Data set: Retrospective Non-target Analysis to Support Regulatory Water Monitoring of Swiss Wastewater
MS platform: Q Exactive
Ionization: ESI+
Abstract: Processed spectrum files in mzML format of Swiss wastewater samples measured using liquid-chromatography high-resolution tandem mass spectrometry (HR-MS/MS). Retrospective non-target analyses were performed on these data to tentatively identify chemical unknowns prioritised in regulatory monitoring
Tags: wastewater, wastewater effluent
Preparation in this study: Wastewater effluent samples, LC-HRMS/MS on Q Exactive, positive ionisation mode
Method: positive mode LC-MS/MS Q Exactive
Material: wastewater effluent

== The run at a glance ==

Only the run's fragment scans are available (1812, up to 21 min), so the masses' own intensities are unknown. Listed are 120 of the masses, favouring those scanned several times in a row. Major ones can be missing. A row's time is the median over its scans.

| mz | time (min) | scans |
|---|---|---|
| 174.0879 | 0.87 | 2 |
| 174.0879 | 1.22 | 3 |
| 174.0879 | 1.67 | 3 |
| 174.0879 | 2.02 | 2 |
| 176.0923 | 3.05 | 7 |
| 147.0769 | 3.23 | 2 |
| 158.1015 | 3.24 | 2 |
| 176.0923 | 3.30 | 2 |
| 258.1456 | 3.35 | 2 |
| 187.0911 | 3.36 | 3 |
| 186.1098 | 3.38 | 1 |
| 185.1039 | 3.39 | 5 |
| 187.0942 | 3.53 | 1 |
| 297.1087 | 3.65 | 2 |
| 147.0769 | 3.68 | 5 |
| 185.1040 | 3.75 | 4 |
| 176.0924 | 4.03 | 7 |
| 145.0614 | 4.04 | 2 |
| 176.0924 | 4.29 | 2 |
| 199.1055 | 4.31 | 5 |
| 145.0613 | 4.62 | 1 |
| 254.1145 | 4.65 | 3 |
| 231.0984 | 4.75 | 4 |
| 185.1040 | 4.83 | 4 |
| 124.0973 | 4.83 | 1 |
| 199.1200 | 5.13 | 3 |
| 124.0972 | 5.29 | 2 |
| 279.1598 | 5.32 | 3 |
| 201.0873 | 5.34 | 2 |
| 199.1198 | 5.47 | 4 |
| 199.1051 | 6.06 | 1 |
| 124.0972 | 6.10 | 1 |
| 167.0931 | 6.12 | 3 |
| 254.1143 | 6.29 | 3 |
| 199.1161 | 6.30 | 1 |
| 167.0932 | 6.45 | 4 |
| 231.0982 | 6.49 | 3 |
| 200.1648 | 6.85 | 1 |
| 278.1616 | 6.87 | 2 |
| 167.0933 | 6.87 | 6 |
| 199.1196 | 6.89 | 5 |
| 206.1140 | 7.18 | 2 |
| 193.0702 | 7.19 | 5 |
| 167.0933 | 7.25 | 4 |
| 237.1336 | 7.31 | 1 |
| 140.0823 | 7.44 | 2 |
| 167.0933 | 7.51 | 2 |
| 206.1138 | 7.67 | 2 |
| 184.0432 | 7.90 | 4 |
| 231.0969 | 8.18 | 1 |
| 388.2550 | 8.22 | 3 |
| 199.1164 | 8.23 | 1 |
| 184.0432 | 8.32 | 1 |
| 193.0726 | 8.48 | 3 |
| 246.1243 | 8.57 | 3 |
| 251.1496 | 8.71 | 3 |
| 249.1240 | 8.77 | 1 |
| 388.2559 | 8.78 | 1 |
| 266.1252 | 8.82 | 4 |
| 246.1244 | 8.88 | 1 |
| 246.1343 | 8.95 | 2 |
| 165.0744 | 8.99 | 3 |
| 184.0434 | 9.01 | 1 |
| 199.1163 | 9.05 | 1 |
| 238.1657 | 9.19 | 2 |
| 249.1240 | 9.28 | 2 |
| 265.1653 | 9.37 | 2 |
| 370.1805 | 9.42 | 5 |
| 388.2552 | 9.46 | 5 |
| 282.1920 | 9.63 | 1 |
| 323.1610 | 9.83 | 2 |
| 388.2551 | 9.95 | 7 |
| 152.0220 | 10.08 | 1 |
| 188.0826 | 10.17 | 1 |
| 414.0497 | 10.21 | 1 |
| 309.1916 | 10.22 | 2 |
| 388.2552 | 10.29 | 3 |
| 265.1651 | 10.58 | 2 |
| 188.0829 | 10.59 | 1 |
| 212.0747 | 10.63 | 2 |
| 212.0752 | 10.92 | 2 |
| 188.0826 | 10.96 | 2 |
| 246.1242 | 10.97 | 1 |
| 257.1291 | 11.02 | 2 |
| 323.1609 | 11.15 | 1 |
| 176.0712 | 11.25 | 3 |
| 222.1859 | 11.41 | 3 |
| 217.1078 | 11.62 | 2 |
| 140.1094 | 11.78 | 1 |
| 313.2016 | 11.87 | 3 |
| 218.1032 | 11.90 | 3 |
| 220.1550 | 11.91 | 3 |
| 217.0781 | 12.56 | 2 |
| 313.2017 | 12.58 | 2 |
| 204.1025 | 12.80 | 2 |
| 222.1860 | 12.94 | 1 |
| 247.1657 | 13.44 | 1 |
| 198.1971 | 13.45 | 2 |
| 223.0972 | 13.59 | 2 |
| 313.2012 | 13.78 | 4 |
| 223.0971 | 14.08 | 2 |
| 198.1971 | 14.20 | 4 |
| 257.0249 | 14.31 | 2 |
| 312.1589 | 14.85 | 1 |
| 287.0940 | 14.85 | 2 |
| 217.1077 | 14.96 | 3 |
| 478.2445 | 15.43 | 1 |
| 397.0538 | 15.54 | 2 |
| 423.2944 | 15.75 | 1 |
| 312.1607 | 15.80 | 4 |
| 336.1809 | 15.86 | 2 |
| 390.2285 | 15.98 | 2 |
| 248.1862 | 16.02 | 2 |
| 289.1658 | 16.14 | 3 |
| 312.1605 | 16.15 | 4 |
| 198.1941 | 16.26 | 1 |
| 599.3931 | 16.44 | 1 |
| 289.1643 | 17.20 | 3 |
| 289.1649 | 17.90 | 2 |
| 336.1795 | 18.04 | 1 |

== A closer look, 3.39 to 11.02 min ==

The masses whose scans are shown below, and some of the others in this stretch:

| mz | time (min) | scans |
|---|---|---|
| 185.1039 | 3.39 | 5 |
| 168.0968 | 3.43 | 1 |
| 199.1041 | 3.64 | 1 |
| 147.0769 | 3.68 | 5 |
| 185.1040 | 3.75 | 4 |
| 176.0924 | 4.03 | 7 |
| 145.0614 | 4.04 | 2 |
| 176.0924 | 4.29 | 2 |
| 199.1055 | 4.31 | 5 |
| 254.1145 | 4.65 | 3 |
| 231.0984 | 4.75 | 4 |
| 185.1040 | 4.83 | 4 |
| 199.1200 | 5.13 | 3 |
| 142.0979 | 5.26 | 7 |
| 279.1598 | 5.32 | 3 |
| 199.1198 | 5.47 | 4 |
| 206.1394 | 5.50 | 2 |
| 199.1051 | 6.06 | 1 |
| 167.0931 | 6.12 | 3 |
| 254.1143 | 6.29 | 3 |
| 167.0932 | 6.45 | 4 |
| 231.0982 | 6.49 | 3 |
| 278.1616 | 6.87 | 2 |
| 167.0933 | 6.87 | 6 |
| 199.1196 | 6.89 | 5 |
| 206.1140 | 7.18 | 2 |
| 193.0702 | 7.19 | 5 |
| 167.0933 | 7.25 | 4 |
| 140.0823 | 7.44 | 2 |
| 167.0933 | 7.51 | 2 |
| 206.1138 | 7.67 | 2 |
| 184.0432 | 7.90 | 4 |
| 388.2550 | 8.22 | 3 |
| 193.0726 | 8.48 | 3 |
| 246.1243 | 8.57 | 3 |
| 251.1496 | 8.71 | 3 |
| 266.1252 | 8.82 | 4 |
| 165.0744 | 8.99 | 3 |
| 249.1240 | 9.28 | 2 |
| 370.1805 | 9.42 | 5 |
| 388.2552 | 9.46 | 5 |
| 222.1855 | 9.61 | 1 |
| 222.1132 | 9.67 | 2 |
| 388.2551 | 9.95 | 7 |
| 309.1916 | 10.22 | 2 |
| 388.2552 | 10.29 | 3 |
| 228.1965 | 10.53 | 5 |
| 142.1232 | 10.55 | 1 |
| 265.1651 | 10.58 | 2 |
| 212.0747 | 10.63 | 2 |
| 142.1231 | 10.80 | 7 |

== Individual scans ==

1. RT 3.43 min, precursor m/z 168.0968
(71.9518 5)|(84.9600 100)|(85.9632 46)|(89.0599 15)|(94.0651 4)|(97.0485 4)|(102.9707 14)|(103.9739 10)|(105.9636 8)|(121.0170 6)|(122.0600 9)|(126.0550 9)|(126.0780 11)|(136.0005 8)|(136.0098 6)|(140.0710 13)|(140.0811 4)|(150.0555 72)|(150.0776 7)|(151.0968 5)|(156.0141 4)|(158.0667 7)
No annotation.

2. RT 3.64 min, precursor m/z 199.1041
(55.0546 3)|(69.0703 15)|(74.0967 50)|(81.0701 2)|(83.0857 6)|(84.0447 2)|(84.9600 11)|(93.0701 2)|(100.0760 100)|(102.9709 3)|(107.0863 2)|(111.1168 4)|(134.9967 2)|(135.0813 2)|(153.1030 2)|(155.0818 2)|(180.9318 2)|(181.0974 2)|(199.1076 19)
Small ions: 100.0760 C5H10NO+, 74.0967 C4H12N+, 69.0703 C5H9+.

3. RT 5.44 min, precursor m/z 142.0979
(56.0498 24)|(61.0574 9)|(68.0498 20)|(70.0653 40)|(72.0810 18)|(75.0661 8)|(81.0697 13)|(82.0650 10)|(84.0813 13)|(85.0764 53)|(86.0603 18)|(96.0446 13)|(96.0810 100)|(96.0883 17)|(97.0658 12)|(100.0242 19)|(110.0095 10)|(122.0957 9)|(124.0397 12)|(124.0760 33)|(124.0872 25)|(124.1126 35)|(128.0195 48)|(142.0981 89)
Precursor loses H2O to 124.0872. C6H12N3O+; most likely C6H11N3O as [M+H]+. No structure assigned.

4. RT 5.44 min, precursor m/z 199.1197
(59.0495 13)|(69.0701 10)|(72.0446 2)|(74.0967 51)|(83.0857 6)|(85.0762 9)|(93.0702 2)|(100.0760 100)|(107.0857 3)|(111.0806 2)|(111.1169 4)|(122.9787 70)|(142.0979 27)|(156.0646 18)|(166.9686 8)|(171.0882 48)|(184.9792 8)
Precursor loses C2H4 to 171.0882. C8H15N4O2+; most likely C8H14N4O2 as [M+H]+. No structure assigned.

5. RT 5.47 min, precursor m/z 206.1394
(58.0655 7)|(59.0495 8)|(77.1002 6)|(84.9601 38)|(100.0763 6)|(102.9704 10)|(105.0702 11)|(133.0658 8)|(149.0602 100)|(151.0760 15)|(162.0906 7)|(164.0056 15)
Tentative composition C9H20NO4+. This scan alone may not settle the call. Much of the strong signal is not assigned to this ion.

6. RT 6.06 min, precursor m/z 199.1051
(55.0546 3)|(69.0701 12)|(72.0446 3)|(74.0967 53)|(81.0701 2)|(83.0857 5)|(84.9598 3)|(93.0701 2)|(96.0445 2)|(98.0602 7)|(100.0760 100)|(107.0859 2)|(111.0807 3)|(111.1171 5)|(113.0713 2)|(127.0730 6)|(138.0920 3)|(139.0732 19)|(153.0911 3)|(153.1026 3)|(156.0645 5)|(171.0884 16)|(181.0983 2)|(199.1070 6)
Small ions: 100.0760 C5H10NO+, 74.0967 C4H12N+, 69.0701 C5H9+.

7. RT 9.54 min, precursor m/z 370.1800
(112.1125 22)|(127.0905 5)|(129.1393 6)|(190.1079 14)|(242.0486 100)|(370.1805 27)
Amisulpride, CCN1CCCC1CNC(=O)c1cc(S(=O)(=O)CC)c(N)cc1OC; C17H27N3O4S, [M+H]+. No standard was run. Class: Benzene and substituted derivatives.
Candidates for C17H27N3O4S [M+H]+, with the chance of each:
- Amisulpride, CCN1CCCC1CNC(=O)c1cc(S(=O)(=O)CC)c(N)cc1OC (0.90)
- something else (0.10)

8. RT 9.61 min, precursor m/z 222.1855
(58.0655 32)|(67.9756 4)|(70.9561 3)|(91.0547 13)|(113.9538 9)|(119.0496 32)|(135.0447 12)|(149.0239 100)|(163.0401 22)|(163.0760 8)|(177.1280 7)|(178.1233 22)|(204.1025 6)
C14H24NO+; most likely C14H23NO as [M+H]+. No structure assigned.

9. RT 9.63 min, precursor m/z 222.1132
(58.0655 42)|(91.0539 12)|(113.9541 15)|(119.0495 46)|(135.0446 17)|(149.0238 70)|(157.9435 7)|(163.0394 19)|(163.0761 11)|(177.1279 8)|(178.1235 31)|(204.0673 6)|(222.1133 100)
Ion formula C12H16NO3+; adduct and structure open.
Candidates for C12H16NO3 [M]+, with the chance of each:
- C[N+](C)(C)CC(=O)c1ccc(C(=O)O)cc1 (in silico) (0.09)
- C[N+](C)(C)C(C(=O)O)C(=O)c1ccccc1 (in silico) (0.07)
- something else (0.84)

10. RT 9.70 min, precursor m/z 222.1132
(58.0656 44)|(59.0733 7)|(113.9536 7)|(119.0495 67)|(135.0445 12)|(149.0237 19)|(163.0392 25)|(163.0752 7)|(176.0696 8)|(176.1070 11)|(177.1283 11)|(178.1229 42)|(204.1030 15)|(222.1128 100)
Ion formula C12H16NO3+; adduct and structure open.

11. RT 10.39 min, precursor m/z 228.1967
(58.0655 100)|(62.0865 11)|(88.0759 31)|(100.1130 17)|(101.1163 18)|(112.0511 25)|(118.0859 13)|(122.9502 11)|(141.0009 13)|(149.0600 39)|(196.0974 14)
Ion formula C13H26NO2+; adduct and structure open.

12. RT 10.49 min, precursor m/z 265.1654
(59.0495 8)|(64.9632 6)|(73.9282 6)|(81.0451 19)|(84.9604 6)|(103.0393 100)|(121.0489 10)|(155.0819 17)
C12H25O6+; most likely C12H24O6 as [M+H]+. No structure assigned.

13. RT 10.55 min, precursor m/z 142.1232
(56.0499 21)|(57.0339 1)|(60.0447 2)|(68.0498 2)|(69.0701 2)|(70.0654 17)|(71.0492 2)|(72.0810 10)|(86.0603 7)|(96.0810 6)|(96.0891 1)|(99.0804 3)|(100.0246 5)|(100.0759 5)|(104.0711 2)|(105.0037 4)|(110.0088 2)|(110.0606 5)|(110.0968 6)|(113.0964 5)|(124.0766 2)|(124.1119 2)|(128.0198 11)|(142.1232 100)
Ion formula C8H16NO+; adduct and structure open.

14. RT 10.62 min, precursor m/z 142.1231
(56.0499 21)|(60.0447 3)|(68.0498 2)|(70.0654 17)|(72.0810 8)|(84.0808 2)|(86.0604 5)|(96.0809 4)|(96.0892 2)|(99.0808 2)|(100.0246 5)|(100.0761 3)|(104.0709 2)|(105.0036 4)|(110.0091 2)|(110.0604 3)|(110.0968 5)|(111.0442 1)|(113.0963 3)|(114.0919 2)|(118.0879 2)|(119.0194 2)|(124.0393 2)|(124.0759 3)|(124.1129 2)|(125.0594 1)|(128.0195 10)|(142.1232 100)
Ion formula C8H16NO+; adduct and structure open.

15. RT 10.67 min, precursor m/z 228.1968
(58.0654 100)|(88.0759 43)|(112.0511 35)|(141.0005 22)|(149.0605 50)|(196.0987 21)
Ion formula C13H26NO2+; adduct and structure open.

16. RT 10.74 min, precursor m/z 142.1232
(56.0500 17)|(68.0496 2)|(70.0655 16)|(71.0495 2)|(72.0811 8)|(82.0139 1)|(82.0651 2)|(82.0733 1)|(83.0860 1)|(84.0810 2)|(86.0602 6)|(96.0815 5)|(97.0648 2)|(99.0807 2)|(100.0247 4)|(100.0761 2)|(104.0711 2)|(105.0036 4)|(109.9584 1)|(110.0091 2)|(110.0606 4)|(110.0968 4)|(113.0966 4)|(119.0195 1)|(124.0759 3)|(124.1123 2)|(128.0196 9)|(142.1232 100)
Ion formula C8H16NO+; adduct and structure open.

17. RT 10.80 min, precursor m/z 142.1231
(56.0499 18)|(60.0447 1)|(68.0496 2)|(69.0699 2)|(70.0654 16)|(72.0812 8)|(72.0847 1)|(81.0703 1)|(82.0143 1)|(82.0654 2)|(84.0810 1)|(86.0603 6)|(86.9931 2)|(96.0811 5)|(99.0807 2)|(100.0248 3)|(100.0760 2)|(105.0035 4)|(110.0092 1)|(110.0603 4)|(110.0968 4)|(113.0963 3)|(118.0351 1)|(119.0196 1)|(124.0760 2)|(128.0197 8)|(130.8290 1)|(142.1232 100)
Ion formula C8H16NO+; adduct and structure open.

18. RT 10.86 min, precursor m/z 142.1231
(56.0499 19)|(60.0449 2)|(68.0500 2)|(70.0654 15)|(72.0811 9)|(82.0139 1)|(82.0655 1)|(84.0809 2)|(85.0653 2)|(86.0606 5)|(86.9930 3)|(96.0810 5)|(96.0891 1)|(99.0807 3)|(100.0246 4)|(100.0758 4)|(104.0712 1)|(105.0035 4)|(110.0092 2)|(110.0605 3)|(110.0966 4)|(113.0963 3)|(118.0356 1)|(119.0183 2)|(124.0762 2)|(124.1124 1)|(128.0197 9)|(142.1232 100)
Ion formula C8H16NO+; adduct and structure open.

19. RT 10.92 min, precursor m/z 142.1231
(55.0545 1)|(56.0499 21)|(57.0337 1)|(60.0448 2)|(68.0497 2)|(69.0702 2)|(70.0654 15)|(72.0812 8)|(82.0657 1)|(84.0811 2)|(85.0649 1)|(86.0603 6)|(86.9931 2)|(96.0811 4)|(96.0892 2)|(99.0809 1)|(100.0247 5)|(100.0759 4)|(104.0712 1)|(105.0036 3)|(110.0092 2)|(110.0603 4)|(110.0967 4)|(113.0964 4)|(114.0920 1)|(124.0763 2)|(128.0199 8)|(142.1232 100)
Ion formula C8H16NO+; adduct and structure open.

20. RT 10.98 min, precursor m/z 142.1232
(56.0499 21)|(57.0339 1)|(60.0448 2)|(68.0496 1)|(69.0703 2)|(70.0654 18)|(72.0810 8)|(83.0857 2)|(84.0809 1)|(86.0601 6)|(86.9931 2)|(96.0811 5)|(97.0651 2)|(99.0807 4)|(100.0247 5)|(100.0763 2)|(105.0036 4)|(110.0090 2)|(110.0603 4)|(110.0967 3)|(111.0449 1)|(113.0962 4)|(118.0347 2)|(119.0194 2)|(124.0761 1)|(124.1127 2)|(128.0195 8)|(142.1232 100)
Ion formula C8H16NO+; adduct and structure open.

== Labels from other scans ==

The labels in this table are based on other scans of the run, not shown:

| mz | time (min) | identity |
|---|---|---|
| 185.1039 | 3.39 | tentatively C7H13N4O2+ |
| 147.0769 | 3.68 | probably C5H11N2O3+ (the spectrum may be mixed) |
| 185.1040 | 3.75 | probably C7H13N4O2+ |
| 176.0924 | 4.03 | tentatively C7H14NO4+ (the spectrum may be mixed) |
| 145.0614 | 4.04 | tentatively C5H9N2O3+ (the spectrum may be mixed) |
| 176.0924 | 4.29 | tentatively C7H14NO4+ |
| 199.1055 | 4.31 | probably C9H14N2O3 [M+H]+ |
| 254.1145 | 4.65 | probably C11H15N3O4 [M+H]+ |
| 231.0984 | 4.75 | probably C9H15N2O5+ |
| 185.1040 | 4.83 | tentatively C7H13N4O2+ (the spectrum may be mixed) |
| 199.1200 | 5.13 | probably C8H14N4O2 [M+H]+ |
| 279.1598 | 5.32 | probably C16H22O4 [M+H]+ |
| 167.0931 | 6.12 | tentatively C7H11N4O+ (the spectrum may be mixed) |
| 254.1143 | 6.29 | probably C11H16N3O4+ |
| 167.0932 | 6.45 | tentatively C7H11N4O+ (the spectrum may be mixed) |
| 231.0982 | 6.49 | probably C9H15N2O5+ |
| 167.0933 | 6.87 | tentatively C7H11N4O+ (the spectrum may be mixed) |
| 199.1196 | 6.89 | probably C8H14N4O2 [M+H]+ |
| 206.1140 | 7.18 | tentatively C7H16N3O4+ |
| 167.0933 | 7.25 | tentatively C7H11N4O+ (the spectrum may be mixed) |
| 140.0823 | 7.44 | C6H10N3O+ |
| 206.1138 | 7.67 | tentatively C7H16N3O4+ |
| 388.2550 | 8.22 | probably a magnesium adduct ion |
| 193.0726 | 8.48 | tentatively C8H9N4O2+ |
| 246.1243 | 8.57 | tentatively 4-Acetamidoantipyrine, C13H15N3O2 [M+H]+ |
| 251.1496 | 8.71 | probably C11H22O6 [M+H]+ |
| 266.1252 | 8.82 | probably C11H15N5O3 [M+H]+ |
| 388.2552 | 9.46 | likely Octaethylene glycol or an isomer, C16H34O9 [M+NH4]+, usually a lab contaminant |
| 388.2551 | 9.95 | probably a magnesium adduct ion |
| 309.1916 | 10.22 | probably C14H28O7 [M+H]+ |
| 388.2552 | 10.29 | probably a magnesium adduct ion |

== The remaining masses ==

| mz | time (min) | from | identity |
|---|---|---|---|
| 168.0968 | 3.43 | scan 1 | not assigned |
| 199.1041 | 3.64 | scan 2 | not assigned |
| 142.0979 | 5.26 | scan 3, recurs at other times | probably C6H11N3O [M+H]+ (perhaps background, or a peak's tail) |
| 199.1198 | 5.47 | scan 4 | probably C8H14N4O2 [M+H]+ |
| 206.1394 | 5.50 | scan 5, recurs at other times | tentatively C9H20NO4+ (the spectrum may be mixed) (perhaps background, or a peak's tail) |
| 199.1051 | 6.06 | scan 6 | not assigned |
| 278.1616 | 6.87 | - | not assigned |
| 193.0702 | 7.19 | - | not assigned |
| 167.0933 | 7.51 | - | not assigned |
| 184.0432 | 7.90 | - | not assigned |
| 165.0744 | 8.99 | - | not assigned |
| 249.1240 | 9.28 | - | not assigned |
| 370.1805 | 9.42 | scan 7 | Amisulpride, C17H27N3O4S [M+H]+ |
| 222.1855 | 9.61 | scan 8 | probably C14H23NO [M+H]+ |
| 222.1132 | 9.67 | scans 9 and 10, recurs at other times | C12H16NO3+ (perhaps background, or a peak's tail) |
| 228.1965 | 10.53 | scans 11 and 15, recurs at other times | C13H26NO2+ (perhaps background, or a peak's tail) |
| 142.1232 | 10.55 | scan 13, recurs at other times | C8H16NO+ (perhaps background, or a peak's tail) |
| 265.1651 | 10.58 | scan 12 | probably C12H24O6 [M+H]+ |
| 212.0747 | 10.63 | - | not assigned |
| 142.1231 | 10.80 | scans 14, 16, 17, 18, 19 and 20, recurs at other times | C8H16NO+ (perhaps background, or a peak's tail) |